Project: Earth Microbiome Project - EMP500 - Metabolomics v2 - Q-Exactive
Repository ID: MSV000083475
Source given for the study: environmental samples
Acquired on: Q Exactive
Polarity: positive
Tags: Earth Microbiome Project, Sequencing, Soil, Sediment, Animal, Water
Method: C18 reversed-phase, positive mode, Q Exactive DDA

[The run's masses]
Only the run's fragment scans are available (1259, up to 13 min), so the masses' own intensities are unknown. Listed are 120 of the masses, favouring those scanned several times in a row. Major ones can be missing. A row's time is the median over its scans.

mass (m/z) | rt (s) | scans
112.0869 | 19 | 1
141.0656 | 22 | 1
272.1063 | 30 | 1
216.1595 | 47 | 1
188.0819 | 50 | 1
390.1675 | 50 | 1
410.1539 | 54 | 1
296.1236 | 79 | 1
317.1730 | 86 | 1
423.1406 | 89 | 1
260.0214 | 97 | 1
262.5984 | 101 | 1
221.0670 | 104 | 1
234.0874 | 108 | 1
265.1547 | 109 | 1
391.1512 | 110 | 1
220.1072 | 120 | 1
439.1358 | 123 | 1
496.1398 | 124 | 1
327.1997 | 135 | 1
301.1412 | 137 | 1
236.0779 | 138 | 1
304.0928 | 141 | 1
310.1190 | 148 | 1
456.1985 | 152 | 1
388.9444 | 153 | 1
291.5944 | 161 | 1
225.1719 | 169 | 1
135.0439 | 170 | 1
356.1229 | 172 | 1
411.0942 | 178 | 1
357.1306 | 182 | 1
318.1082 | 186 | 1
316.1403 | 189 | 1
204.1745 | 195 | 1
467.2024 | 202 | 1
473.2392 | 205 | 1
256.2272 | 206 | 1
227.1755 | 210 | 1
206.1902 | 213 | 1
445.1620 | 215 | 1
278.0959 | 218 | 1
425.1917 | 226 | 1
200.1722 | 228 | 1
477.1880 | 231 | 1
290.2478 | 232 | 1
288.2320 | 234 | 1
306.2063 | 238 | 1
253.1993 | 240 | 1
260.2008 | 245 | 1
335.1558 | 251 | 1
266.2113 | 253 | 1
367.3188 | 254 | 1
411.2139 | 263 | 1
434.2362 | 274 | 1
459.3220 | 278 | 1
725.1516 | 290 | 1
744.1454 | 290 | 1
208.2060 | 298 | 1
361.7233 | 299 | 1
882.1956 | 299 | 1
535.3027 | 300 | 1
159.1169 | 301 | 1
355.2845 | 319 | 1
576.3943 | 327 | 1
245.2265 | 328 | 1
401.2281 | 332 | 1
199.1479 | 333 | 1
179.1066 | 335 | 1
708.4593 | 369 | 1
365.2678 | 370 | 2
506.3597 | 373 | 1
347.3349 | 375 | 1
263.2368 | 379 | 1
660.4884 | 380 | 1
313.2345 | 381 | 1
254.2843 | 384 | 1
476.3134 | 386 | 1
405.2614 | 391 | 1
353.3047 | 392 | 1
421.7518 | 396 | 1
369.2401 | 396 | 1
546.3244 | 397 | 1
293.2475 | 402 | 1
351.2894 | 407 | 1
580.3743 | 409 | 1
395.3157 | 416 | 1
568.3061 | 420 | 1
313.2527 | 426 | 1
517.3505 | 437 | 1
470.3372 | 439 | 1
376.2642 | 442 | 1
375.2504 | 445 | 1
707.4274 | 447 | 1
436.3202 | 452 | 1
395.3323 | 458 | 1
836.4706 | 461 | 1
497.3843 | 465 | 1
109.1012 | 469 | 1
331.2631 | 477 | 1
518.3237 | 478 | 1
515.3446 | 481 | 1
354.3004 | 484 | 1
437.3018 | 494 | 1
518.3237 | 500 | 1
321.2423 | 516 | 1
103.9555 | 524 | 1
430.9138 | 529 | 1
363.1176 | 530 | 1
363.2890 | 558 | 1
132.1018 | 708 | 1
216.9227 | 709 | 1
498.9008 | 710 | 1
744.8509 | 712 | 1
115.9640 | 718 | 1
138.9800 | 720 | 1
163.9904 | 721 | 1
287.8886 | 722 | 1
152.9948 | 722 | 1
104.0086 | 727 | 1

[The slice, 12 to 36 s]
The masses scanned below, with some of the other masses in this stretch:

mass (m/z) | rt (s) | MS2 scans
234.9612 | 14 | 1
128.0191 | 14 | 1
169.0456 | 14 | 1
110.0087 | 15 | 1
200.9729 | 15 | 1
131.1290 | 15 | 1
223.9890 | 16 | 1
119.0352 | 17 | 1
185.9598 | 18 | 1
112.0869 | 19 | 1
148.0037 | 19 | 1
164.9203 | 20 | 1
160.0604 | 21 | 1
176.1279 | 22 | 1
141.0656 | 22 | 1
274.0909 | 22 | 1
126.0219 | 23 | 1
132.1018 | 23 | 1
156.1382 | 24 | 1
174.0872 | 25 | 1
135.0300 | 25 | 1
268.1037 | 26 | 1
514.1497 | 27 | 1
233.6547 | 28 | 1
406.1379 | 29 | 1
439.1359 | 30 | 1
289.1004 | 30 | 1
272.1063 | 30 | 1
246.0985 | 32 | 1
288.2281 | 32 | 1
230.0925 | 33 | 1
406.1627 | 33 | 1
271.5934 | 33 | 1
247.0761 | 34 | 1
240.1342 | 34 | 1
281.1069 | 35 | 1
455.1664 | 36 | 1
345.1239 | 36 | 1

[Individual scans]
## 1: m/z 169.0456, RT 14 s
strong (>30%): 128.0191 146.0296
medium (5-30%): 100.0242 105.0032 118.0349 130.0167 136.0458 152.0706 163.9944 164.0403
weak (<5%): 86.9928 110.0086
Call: Likely magnesium adduct ion: MgC5H9N2O3+. A better scan would help confirm this.

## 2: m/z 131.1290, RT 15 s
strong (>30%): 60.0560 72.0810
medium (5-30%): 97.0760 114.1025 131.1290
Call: Best structure, with high confidence: Agmatine, N=C(N)NCCCCN (C5H14N4, [M+H]+). Likely class: Organonitrogen compounds.
Ranked candidates for C5H14N4 [M+H]+: Agmatine, N=C(N)NCCCCN (0.95) | other (0.05)
Assigned peaks: 131.1290 C5H15N4+ precursor | 114.1025 C5H12N3+ (loss of NH3) | 72.0810 C4H10N+ (*CCCCN)

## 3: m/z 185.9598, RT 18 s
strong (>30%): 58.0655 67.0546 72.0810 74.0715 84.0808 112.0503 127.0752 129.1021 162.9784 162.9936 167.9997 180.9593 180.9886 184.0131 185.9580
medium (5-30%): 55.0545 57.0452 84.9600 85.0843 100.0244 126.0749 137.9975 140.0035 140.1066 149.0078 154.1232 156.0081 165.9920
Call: Not annotated.

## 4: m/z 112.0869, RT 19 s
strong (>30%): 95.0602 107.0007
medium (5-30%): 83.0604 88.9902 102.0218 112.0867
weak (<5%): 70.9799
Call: [M+H]+ of C5H9N3, probably Histamine, NCCc1c[nH]cn1.
Ranked candidates for C5H9N3 [M+H]+: Histamine, NCCc1c[nH]cn1 (0.76) | other (0.24)
Assigned peaks: 112.0867 C5H10N3+ precursor | 95.0602 C5H7N2+ (loss of NH3) | 83.0604 C4H7N2+ (loss of CH3N)

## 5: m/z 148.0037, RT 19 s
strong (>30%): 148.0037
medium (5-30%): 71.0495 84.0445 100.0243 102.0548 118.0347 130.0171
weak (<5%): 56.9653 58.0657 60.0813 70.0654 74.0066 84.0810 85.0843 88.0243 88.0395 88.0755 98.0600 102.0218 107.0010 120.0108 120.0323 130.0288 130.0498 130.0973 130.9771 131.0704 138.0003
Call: Tentative composition C2H7NNaO3S+. Another ion of the same compound would help confirm this.

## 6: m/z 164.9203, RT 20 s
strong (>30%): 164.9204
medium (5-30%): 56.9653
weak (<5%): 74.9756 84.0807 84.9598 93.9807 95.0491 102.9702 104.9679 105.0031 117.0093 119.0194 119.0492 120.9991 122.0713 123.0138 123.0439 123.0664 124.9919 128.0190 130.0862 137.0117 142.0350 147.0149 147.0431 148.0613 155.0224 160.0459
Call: Unknown.

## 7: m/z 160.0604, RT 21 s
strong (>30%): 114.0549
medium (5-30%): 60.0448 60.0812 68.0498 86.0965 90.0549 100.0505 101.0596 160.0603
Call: Likely formula C6H9NO4 ([M+H]+, ion C6H10NO4+). Likely class: Carboxylic acids and derivatives.
Ranked candidates for C6H9NO4 [M+H]+: O=C(O)C1CCC(C(=O)O)N1 (0.34) | CC1(C(=O)O)CC(C(=O)O)N1 (in silico) (0.07) | other (0.59)
Assigned peaks: 160.0603 C6H10NO4+ precursor | 114.0549 C5H8NO2+ (loss of CH2O2) | 101.0596 C5H9O2+ (loss of CHNO2) | 90.0549 C3H8NO2+ (loss of C3H2O2) | 68.0498 C4H6N+ (loss of C2H4O4) | 60.0812 C3H10N+ (loss of C3O4) | 60.0448 C2H6NO+

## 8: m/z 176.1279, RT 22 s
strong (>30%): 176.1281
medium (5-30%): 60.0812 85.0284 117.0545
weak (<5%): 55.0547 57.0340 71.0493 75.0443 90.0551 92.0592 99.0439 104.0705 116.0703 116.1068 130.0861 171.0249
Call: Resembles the [M]+ spectrum of Carnitine (C[N+](C)(C)CC(O)CC(=O)O, m/z 162.1125); the precursor differs by +CH2. (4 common, 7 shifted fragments) Ion formula C8H18NO3+. Most simply one more CH2 (methylated form or homolog), position undetermined. The scaffold is a hypothesis.
Assigned peaks: 176.1281 C8H18NO3+ precursor | 117.0545 C5H9O3+ (loss of C3H9N) | 116.1068 C6H14NO+ (loss of C2H4O2) | 116.0703 C5H10NO2+ (loss of C3H8O) | 99.0439 C5H7O2+ | 85.0284 C4H5O2+ | 71.0493 C4H7O+ | 60.0812 C3H10N+ | 57.0340 C3H5O+ | 55.0547 C4H7+

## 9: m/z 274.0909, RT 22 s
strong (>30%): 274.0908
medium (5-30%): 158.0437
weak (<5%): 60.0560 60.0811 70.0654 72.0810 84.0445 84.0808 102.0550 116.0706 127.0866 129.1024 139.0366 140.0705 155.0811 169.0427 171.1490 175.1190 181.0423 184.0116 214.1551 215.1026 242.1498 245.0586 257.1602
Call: Tentative composition C10H13N5NaO3+.
Ranked candidates for C10H13N5O3 [M+Na]+: cordycepin, Nc1ncnc2c1ncn2C1OC(CO)CC1O (0.26) | 5'-deoxyadenosine, CC1OC(n2cnc3c(N)ncnc32)C(O)C1O (0.09) | other (0.65)
Assigned peaks: 274.0908 C10H13N5NaO3+ precursor | 158.0437 C5H5N5Na+ | 155.0811 C7H11N2O2+ | 140.0705 C7H10NO2+ | 139.0366 C5H8NaO3+ | 127.0866 C6H11N2O+ | 116.0706 C5H10NO2+ | 102.0550 C4H8NO2+ | 84.0808 C5H10N+ | 84.0445 C4H6NO+ | 72.0810 C4H10N+ | 70.0654 C4H8N+ | 60.0811 C3H10N+

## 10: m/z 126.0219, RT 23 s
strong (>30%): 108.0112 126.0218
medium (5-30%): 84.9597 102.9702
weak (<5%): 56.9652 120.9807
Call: [M+H]+ of C2H7NO3S, probably Taurine, NCCS(=O)(=O)O. Likely class: Organic sulfonic acids and derivatives.
Ranked candidates for C2H7NO3S [M+H]+: Taurine, NCCS(=O)(=O)O (0.88) | other (0.12)
Assigned peaks: 126.0218 C2H8NO3S+ precursor | 108.0112 C2H6NO2S+ (loss of H2O)

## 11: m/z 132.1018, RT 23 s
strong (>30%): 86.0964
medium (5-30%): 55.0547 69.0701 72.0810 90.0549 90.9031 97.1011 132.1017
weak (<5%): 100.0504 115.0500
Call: Likely formula C6H13NO2 ([M+H]+, ion C6H14NO2+). Likely class: Carboxylic acids and derivatives.
Ranked candidates for C6H13NO2 [M+H]+: Leucine, CC(C)CC(N)C(=O)O (0.49) | Isoleucine, CCC(C)C(N)C(=O)O (0.08) | other (0.43)
Assigned peaks: 132.1017 C6H14NO2+ precursor | 90.0549 C3H8NO2+ (loss of C3H6) | 86.0964 C5H12N+ (loss of CH2O2) | 72.0810 C4H10N+ (loss of C2H4O2) | 69.0701 C5H9+ (loss of CH5NO2) | 55.0547 C4H7+ (loss of C2H7NO2)

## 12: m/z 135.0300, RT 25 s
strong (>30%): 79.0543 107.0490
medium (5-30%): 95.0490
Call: Unknown.

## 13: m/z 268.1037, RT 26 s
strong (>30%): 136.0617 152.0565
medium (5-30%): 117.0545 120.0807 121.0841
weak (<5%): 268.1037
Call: Likely formula C10H13N5O4 ([M+H]+, ion C10H14N5O4+). Likely class: Purine nucleosides.
Ranked candidates for C10H13N5O4 [M+H]+: 2'-Deoxyguanosine, N=c1nc(O)c2ncn(C3CC(O)C(CO)O3)c2[nH]1 (0.21) | O=c1[nH]c(NC2CC(O)C(CO)O2)nc2nc[nH]c12 (0.04) | other (0.75)
Assigned peaks: 268.1037 C10H14N5O4+ precursor | 152.0565 C5H6N5O+ | 136.0617 C5H6N5+ | 120.0807 C8H10N+ | 117.0545 C5H9O3+

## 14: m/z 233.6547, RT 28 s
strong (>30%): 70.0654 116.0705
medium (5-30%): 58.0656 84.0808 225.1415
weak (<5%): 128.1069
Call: No confident match or formula.

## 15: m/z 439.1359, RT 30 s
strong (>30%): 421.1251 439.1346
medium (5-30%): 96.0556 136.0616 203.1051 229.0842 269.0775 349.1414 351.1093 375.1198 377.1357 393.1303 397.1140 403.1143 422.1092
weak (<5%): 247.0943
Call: Losses from the precursor: H2O to 421.1251, CH2O2 to 393.1303, CH2O2 + H2O to 375.1198. Ranked ion formulas (unconfirmed): C20H19N6O6+ 0.81. The first would be C20H18N6O6 as [M+H]+. Under C20H19N6O6+: assigned ions: 422.1092 C20H16N5O6+, 421.1251 C20H17N6O5+, 403.1143 C20H15N6O4+, 397.1140 C19H17N4O6+, 393.1303 C19H17N6O4+, 377.1357 C19H17N6O3+, 375.1198 C19H15N6O3+, 351.1093 C18H15N4O4+, 349.1414 C18H17N6O2+, 247.0943 C10H11N6O2+, 136.0616 C5H6N5+, 96.0556 C4H6N3+.

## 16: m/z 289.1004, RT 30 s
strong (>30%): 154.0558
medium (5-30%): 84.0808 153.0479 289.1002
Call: Tentative composition C15H17N2O2S+.
Assigned peaks: 289.1002 C15H17N2O2S+ precursor | 154.0558 C7H10N2S+• | 153.0479 C7H9N2S+ | 84.0808 C5H10N+

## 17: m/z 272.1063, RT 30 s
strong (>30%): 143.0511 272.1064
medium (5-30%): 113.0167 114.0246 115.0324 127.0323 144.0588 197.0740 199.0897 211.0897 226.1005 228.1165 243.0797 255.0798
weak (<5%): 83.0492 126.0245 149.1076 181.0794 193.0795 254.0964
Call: Likely formula C11H17N3O3S ([M+H]+, ion C11H18N3O3S+).
Assigned peaks: 272.1064 C11H18N3O3S+ precursor | 255.0798 C11H15N2O3S+ (loss of NH3) | 254.0964 C11H16N3O2S+ (loss of H2O) | 243.0797 C10H15N2O3S+ (loss of CH3N) | 228.1165 C10H18N3OS+ (loss of CO2) | 226.1005 C10H16N3OS+ (loss of CH2O2) | 211.0897 C10H15N2OS+ (loss of CH3NO2) | 199.0897 C9H15N2OS+ (loss of C2H3NO2) | 197.0740 C9H13N2OS+ (loss of C2H5NO2) | 193.0795 C10H13N2S+ (loss of CH5NO3) | 181.0794 C9H13N2S+ (loss of C2H5NO3) | 149.1076 C9H13N2+ | 144.0588 C5H10N3S+ | 127.0323 C5H7N2S+ | 115.0324 C4H7N2S+ | 113.0167 C4H5N2S+ | 83.0492 C5H7O+

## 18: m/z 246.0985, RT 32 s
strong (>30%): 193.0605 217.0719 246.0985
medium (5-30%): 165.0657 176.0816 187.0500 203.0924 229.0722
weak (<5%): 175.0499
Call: Tentatively N=C1NC(=O)C(=C2CCNC(=O)c3[nH]ccc32)N1 (C11H11N5O2, [M+H]+).
Ranked candidates for C11H11N5O2 [M+H]+: N=C1NC(=O)C(=C2CCNC(=O)c3[nH]ccc32)N1 (0.57) | NC1=NC(=C2CNC(=O)c3[nH]ccc3C2)C(=O)N1 (0.06) | other (0.37)
Assigned peaks: 246.0985 C11H12N5O2+ precursor | 229.0722 C11H9N4O2+ (loss of NH3) | 217.0719 C10H9N4O2+ (loss of CH3N) | 203.0924 C10H11N4O+ (loss of HNCO) | 187.0500 C10H7N2O2+ (loss of CH5N3) | 176.0816 C9H10N3O+ (loss of C2H2N2O) | 175.0499 C9H7N2O2+ (loss of C2H5N3) | 165.0657 C8H9N2O2+ (loss of C3H3N3)

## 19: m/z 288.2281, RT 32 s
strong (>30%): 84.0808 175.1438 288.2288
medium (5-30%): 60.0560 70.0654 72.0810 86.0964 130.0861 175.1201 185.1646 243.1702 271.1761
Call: Likely formula C14H29N3O3 ([M+H]+, ion C14H30N3O3+).
Assigned peaks: 288.2288 C14H30N3O3+ precursor | 243.1702 C12H23N2O3+ (loss of C2H7N) | 185.1646 C10H21N2O+ | 175.1438 C8H19N2O2+ | 130.0861 C6H12NO2+ | 86.0964 C5H12N+ | 84.0808 C5H10N+ | 72.0810 C4H10N+ | 70.0654 C4H8N+

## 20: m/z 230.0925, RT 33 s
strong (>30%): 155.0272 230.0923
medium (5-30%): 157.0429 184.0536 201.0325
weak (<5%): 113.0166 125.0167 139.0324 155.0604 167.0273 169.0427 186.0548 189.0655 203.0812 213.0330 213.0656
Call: Tentative composition C12H12N3O2+. Another ion of the same compound would help confirm this.

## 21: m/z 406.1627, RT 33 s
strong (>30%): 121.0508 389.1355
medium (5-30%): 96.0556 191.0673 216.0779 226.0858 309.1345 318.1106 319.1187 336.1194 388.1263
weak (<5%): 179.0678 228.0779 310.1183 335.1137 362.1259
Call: Losses from the precursor: NH3 to 389.1355. Low-mass fragments fit 121.0508 C5H5N4+, 96.0556 C4H6N3+. Ranked ion formulas (unconfirmed): C20H20N7O3+ 0.19.

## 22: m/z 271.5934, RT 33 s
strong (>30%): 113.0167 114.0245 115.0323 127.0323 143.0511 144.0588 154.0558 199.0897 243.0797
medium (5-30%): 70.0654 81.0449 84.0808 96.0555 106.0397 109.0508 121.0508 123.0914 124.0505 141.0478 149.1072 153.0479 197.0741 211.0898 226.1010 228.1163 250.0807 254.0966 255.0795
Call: Low-mass fragments fit 70.0654 C4H8N+.

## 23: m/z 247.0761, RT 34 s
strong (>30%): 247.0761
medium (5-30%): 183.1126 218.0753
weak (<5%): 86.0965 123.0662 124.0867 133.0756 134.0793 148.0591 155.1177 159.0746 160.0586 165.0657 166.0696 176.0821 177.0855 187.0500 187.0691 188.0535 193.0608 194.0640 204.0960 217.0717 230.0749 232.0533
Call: Low-mass fragments fit 86.0965 C5H12N+.

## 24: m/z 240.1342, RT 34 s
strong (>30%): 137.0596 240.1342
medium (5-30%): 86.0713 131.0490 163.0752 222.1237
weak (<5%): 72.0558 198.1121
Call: Likely formula C11H17N3O3 ([M+H]+, ion C11H18N3O3+). Likely class: Phenols.
Ranked candidates for C11H17N3O3 [M+H]+: COc1cc(CC(O)CN=C(N)N)ccc1O (in silico) (0.15) | other (0.85)
Assigned peaks: 240.1342 C11H18N3O3+ precursor | 222.1237 C11H16N3O2+ (loss of H2O) | 198.1121 C10H16NO3+ (loss of CH2N2) | 163.0752 C10H11O2+ (loss of CH7N3O) | 137.0596 C8H9O2+ | 131.0490 C9H7O+ | 86.0713 C3H8N3+

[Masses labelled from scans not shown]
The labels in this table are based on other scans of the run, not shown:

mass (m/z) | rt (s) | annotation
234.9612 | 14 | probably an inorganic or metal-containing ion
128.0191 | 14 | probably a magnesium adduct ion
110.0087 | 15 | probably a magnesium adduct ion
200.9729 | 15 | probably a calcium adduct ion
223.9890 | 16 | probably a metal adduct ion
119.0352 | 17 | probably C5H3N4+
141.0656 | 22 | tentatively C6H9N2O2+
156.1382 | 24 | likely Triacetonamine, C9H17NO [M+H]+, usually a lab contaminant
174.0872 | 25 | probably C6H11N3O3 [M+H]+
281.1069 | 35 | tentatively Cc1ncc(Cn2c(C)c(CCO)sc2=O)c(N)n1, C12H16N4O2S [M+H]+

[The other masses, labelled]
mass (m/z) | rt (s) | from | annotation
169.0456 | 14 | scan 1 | probably a magnesium adduct ion
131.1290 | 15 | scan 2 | Agmatine, C5H14N4 [M+H]+
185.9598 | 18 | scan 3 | no label
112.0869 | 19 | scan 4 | likely Histamine, C5H9N3 [M+H]+
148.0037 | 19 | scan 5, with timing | probably [M+Na]+ of the molecule that gives 126.0219 (likely Taurine)
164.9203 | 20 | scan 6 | no label
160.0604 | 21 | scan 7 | probably C6H9NO4 [M+H]+
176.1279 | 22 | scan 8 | C8H18NO3+
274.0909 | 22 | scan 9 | tentatively C10H13N5NaO3+
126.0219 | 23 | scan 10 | likely Taurine, C2H7NO3S [M+H]+
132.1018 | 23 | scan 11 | probably C6H13NO2 [M+H]+
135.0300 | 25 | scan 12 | no label
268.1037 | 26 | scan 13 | probably C10H13N5O4 [M+H]+
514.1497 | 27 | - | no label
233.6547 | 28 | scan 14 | no label
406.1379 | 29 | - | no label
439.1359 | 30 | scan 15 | no label
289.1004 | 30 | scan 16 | tentatively C15H17N2O2S+
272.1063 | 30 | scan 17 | probably C11H17N3O3S [M+H]+
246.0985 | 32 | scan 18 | tentatively N=C1NC(=O)C(=C2CCNC(=O)c3[nH]ccc32)N1, C11H11N5O2 [M+H]+
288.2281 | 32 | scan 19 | probably C14H29N3O3 [M+H]+
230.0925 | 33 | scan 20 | tentatively C12H12N3O2+
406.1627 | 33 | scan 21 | no label
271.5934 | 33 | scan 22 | no label
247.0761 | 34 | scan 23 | no label
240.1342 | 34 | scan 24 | probably C11H17N3O3 [M+H]+
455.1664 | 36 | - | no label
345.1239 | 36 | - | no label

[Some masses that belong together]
- At 23 s, 2 masses probably come from one molecule, likely Taurine (C2H7NO3S): 126.0219 [M+H]+ and 148.0037 [M+Na]+.